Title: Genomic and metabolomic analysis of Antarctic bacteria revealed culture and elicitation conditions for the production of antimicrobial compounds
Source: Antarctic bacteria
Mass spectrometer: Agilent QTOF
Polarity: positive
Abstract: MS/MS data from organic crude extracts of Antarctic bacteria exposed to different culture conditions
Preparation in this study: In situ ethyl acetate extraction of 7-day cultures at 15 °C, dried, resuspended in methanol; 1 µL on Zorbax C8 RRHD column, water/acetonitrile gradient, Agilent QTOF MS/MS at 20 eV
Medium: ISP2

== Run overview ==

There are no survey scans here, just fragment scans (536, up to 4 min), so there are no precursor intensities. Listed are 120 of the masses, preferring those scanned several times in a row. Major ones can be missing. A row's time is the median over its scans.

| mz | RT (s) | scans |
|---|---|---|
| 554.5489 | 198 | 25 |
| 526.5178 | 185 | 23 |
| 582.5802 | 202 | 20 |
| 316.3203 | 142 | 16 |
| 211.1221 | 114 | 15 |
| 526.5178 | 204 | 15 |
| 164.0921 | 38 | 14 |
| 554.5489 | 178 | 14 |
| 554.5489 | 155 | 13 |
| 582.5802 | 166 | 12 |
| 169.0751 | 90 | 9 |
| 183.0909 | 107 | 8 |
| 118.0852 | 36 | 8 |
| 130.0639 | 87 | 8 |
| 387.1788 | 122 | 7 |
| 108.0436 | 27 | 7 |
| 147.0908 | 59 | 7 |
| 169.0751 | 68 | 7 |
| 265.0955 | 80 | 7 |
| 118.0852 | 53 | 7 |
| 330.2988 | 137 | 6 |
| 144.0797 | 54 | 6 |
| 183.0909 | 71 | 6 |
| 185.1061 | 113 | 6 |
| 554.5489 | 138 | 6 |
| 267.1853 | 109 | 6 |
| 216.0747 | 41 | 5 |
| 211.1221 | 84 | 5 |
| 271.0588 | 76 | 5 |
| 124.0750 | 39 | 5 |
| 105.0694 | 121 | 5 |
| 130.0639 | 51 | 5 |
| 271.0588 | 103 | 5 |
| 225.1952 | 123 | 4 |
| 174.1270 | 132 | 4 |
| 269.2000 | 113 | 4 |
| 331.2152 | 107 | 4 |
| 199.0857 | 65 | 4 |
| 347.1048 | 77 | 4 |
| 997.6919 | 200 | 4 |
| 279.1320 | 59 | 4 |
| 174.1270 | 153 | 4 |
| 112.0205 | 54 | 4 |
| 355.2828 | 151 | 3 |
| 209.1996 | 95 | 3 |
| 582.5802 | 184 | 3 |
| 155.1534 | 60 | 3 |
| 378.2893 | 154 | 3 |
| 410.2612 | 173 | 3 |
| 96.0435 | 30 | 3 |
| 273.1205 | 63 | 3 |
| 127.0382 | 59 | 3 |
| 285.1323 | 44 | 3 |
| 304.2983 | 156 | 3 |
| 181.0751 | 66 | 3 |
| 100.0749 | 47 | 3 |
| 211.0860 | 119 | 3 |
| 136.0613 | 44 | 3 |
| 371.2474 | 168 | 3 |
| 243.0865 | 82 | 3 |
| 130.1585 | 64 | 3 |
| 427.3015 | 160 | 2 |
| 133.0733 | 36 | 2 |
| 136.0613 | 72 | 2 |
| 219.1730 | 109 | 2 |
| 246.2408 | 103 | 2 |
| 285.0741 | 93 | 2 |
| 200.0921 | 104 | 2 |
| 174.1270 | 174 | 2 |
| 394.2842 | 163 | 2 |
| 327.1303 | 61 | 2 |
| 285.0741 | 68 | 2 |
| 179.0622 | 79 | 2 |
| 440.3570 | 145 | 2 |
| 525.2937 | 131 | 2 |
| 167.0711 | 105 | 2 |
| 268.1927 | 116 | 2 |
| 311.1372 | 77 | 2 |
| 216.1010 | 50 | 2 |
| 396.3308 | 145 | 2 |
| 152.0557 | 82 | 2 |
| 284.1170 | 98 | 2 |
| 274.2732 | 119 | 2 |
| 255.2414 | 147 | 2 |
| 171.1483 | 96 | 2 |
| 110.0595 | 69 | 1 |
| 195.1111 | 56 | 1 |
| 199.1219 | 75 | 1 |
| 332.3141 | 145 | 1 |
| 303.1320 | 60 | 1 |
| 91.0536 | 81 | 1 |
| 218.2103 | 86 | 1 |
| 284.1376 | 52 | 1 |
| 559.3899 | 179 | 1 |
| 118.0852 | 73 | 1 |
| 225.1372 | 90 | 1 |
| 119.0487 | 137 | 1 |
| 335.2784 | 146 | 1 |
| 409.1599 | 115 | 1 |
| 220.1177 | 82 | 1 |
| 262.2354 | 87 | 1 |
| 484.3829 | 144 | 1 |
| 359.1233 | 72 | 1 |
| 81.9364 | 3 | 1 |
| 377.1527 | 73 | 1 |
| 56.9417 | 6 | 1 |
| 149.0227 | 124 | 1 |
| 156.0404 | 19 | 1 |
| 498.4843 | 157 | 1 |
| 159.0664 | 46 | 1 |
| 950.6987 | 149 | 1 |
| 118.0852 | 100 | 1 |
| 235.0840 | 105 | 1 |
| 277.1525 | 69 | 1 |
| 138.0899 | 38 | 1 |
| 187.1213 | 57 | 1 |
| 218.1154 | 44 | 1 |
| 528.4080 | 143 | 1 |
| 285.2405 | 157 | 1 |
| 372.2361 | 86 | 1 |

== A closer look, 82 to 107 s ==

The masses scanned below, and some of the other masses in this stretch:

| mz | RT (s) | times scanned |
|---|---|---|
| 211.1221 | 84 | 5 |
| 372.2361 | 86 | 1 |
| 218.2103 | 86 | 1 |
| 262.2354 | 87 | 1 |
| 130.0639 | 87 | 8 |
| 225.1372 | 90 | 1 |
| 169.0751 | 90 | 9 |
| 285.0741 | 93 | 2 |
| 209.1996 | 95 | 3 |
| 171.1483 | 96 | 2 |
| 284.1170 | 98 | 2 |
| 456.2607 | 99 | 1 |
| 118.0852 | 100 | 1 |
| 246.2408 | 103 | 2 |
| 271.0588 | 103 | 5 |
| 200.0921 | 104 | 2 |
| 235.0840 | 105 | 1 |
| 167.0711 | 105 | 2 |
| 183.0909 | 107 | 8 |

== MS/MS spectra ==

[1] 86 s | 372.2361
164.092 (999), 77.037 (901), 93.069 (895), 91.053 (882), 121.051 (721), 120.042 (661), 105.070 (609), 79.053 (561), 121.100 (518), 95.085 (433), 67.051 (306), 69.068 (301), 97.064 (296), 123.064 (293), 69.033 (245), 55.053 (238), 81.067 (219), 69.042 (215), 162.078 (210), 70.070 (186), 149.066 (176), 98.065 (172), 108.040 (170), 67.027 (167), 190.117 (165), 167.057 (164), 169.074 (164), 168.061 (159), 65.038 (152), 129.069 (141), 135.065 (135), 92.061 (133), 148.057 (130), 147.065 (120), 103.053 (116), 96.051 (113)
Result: Ion formula probably C19H34NO6+. Confidence 0.51.
Peaks: 55.053 C4H7+ | 65.038 C5H5+ | 69.033 C4H5O+ | 77.037 C6H5+ | 79.053 C6H7+ | 91.053 C7H7+ | 93.069 C7H9+ | 95.085 C7H11+ | 97.064 C6H9O+ | 103.053 C8H7+ | 105.070 C8H9+ | 121.051 C4H9O4+ | 121.100 C9H13+ | 123.064 C4H11O4+ | 129.069 C10H9+ | 135.065 C5H11O4+ | 147.065 C6H11O4+ | 164.092 C6H14NO4+

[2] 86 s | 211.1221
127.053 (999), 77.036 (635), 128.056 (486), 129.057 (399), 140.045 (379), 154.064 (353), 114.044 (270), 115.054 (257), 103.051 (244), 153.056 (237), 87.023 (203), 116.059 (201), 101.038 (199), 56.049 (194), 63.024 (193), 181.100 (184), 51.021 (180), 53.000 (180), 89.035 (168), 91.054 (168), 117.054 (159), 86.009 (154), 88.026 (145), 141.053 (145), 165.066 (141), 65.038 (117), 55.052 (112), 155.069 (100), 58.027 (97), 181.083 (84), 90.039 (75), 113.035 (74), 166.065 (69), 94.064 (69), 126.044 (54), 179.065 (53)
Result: Likely formula C14H14N2 ([M+H]+, ion C14H15N2+). This scan alone may not settle the call. Confidence 0.89.
Peaks: 51.021 C4H3+ | 55.052 C4H7+ | 56.049 C3H6N+ | 63.024 C5H3+ | 65.038 C5H5+ | 91.054 C7H7+ | 94.064 C6H8N+ | 101.038 C8H5+ | 115.054 C9H7+ | 127.053 C10H7+ | 154.064 C11H8N+ | 166.065 C12H8N+
Structure candidates for C14H14N2 [M+H]+, most likely first: 0.37 1-propyl-9H-pyrido[3,4-b]indole, CCCc1nccc2c1[nH]c1ccccc12 | 0.63 not listed

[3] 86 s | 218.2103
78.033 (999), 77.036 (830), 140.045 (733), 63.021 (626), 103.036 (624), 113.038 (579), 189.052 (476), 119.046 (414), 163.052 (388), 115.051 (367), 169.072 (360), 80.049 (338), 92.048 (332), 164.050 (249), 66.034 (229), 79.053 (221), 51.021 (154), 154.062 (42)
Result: Ion formula probably C12H28NO2+. This scan alone may not settle the call. Much of the strong signal is not assigned to this ion.

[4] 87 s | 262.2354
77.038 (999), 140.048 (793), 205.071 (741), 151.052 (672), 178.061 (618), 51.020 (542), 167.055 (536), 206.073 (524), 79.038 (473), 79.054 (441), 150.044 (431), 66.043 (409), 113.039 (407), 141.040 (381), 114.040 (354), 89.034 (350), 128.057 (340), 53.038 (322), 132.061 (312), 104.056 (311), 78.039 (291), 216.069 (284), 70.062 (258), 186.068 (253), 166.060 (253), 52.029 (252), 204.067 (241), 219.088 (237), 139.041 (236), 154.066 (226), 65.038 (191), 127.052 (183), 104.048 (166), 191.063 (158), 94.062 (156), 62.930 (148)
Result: Composition C14H32NO3+; not identified further. This scan alone may not settle the call. Much of the strong signal is not assigned to this ion.

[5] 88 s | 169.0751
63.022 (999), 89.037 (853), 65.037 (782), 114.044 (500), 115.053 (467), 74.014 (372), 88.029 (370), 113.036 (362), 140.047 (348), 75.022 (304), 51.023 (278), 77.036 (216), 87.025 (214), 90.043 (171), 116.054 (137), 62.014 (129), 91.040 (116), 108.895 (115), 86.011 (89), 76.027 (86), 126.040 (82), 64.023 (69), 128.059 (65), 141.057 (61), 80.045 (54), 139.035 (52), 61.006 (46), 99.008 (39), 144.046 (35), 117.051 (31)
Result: [M+H]+ of C11H8N2; best candidate, uncertain: Norharman, c1ccc2c(c1)[nH]c1cnccc12. Confidence 0.53.
Peaks: 51.023 C4H3+ | 63.022 C5H3+ | 65.037 C5H5+ | 89.037 C7H5+ | 115.053 C9H7+
Structure candidates for C11H8N2 [M+H]+, most likely first: 0.53 Norharman, c1ccc2c(c1)[nH]c1cnccc12 | 0.04 C1=Cc2c[nH]c3cccc(c23)C=N1 | 0.43 not listed

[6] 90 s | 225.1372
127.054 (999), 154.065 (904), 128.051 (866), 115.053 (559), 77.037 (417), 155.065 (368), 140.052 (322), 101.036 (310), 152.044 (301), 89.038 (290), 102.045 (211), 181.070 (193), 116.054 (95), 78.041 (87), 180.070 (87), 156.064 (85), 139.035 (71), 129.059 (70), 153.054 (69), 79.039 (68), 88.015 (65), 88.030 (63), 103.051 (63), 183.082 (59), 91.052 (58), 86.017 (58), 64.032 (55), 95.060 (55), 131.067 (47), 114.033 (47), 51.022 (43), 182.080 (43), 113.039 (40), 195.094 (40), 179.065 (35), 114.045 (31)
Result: Likely formula C15H16N2 ([M+H]+, ion C15H17N2+). This scan alone may not settle the call. Confidence 0.79.
Peaks: 51.022 C4H3+ | 77.037 C6H5+ | 89.038 C7H5+ | 95.060 C5H7N2+ | 115.053 C9H7+ | 127.054 C10H7+ | 154.065 C11H8N+
Structure candidates for C15H16N2 [M+H]+, most likely first: 0.21 1-butyl-9H-pyrido[3,4-b]indole, CCCCc1nccc2c1[nH]c1ccccc12 | 0.15 1-(2-methylpropyl)-9H-pyrido[3,4-b]indole, CC(C)Cc1nccc2c1[nH]c1ccccc12 | 0.64 not listed

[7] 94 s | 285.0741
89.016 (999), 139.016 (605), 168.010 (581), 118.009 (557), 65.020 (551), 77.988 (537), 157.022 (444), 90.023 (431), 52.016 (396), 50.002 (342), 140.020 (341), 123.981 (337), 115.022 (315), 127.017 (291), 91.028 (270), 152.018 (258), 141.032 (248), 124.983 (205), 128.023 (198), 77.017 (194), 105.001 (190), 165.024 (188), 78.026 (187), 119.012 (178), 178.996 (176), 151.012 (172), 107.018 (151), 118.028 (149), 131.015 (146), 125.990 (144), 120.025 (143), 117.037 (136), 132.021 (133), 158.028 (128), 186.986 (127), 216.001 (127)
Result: Composition C16H13O5+; not identified further. This scan alone may not settle the call. Much of the strong signal is not assigned to this ion.

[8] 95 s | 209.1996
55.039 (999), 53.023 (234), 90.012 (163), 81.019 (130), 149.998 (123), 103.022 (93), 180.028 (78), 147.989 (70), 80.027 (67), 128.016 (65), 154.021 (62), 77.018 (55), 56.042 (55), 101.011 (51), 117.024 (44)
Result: Ion formula probably C13H25N2+. This scan alone may not settle the call. Much of the strong signal is not assigned to this ion.

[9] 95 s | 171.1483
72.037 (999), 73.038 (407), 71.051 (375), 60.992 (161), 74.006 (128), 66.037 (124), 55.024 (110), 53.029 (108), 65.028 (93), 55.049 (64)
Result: Composition C9H19N2O+; not identified further. This scan alone may not settle the call. Much of the strong signal is not assigned to this ion.

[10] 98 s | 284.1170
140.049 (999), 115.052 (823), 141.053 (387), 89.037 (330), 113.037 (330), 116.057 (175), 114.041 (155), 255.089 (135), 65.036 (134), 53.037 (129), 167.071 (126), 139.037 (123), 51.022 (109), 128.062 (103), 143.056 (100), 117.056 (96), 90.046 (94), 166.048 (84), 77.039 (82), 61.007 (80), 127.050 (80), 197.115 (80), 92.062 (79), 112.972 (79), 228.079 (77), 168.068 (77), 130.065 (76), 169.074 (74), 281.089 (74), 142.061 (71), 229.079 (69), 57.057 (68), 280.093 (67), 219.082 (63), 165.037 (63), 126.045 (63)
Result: Likely formula C19H13N3 ([M+H]+, ion C19H14N3+). This scan alone may not settle the call. Confidence 0.92.
Peaks: 51.022 C4H3+ | 53.037 C4H5+ | 77.039 C6H5+ | 89.037 C7H5+ | 113.037 C9H5+ | 115.052 C9H7+ | 130.065 C9H8N+ | 140.049 C10H6N+ | 169.074 C11H9N2+ | 228.079 C17H10N+ | 255.089 C18H11N2+
Structure candidates for C19H13N3 [M+H]+, most likely first: 0.10 Eudistomin U, c1ccc2c(-c3nccc4c3[nH]c3ccccc34)c[nH]c2c1 | 0.09 Marinoquinoline E, c1ccc2c(c1)nc(-c1c[nH]c3ccccc13)c1[nH]ccc12 | 0.81 not listed

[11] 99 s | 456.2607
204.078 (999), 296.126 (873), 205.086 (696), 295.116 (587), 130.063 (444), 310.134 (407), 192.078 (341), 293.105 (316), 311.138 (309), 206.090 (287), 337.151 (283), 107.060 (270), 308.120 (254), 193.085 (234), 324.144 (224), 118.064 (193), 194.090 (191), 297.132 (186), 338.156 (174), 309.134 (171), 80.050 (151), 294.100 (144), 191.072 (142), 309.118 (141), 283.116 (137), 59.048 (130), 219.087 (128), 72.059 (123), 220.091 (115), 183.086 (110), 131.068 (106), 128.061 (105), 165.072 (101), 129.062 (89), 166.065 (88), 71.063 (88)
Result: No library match. No confident formula. By mass alone: 80.050 C5H6N+, 59.048 C3H7O+.

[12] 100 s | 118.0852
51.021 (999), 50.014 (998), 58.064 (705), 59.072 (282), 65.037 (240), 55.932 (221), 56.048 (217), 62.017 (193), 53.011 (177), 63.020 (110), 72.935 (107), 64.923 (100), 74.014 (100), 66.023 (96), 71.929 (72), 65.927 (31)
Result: Composition C5H12NO2+; not identified further. This scan alone may not settle the call. Confidence 0.90.
Peaks: 56.048 C3H6N+ | 58.064 C3H8N+ | 65.037 C5H5+

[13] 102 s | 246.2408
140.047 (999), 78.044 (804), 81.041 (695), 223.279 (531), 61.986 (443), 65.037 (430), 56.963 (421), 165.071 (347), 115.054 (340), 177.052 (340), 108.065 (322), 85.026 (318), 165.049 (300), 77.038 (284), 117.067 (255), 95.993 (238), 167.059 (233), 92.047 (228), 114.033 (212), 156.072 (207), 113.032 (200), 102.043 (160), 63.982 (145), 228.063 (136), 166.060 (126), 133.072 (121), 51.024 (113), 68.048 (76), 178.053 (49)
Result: Ion formula probably C14H32NO2+. This scan alone may not settle the call. Much of the strong signal is not assigned to this ion.

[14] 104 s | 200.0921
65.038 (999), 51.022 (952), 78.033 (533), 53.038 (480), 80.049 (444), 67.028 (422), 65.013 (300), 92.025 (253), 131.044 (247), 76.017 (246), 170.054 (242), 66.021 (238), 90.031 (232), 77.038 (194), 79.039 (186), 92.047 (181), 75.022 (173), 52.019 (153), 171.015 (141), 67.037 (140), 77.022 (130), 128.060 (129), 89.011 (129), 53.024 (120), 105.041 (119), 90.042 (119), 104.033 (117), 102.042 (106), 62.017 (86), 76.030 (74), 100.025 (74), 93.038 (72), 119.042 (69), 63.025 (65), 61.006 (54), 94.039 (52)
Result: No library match. Formula candidates: C10H10N5+, score 0.68; C9H14NO4+, score 0.29. Under C10H10N5+: assigned product ions: 94.039 C4H4N3+, 92.025 C4H2N3+, 80.049 C5H6N+, 78.033 C5H4N+, 77.038 C6H5+, 67.028 C3H3N2+, 65.038 C5H5+, 65.013 C3HN2+, 53.038 C4H5+, 52.019 C3H2N+, 51.022 C4H3+.

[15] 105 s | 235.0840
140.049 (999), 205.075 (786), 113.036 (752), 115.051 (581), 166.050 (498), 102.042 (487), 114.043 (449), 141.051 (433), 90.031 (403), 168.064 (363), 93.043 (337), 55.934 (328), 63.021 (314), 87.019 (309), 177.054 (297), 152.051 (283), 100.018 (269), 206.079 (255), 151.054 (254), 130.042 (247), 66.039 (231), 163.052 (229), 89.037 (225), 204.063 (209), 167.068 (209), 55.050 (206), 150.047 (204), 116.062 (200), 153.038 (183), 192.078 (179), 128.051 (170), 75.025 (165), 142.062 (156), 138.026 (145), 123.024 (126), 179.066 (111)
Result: Composition C15H11N2O+; not identified further. This scan alone may not settle the call. Much of the strong signal is not assigned to this ion.

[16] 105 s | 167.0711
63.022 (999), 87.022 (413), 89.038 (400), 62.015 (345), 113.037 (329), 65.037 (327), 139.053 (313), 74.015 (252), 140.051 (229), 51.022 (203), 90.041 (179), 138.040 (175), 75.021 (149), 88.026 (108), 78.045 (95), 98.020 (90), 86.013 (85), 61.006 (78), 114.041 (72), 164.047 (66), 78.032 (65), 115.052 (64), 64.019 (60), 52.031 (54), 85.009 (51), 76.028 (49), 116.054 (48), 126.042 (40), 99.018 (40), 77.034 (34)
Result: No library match. Formula candidates: C9H11O3+, score 0.43.

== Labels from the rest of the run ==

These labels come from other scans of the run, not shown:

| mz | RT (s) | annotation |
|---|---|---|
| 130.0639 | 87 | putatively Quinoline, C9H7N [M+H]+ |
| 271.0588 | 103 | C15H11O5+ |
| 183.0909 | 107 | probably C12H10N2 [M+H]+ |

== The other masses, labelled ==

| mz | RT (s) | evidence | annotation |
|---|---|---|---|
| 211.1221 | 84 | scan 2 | probably C14H14N2 [M+H]+ |
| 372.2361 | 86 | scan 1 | tentatively C19H34NO6+ |
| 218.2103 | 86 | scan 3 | tentatively C12H28NO2+ (the spectrum may be mixed) |
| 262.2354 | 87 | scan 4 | probably C14H32NO3+ (the spectrum may be mixed) |
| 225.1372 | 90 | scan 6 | probably C15H16N2 [M+H]+ |
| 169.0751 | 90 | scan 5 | tentatively Norharman, C11H8N2 [M+H]+ |
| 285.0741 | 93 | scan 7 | probably C16H13O5+ (the spectrum may be mixed) |
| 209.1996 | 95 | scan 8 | tentatively C13H25N2+ (the spectrum may be mixed) |
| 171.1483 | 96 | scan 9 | probably C9H19N2O+ (the spectrum may be mixed) |
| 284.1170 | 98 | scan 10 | probably C19H13N3 [M+H]+ |
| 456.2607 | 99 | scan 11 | unknown |
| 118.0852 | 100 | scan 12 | probably C5H12NO2+ |
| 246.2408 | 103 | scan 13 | tentatively C14H32NO2+ (the spectrum may be mixed) |
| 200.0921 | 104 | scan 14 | unknown |
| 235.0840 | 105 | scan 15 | probably C15H11N2O+ (the spectrum may be mixed) |
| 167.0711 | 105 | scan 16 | unknown |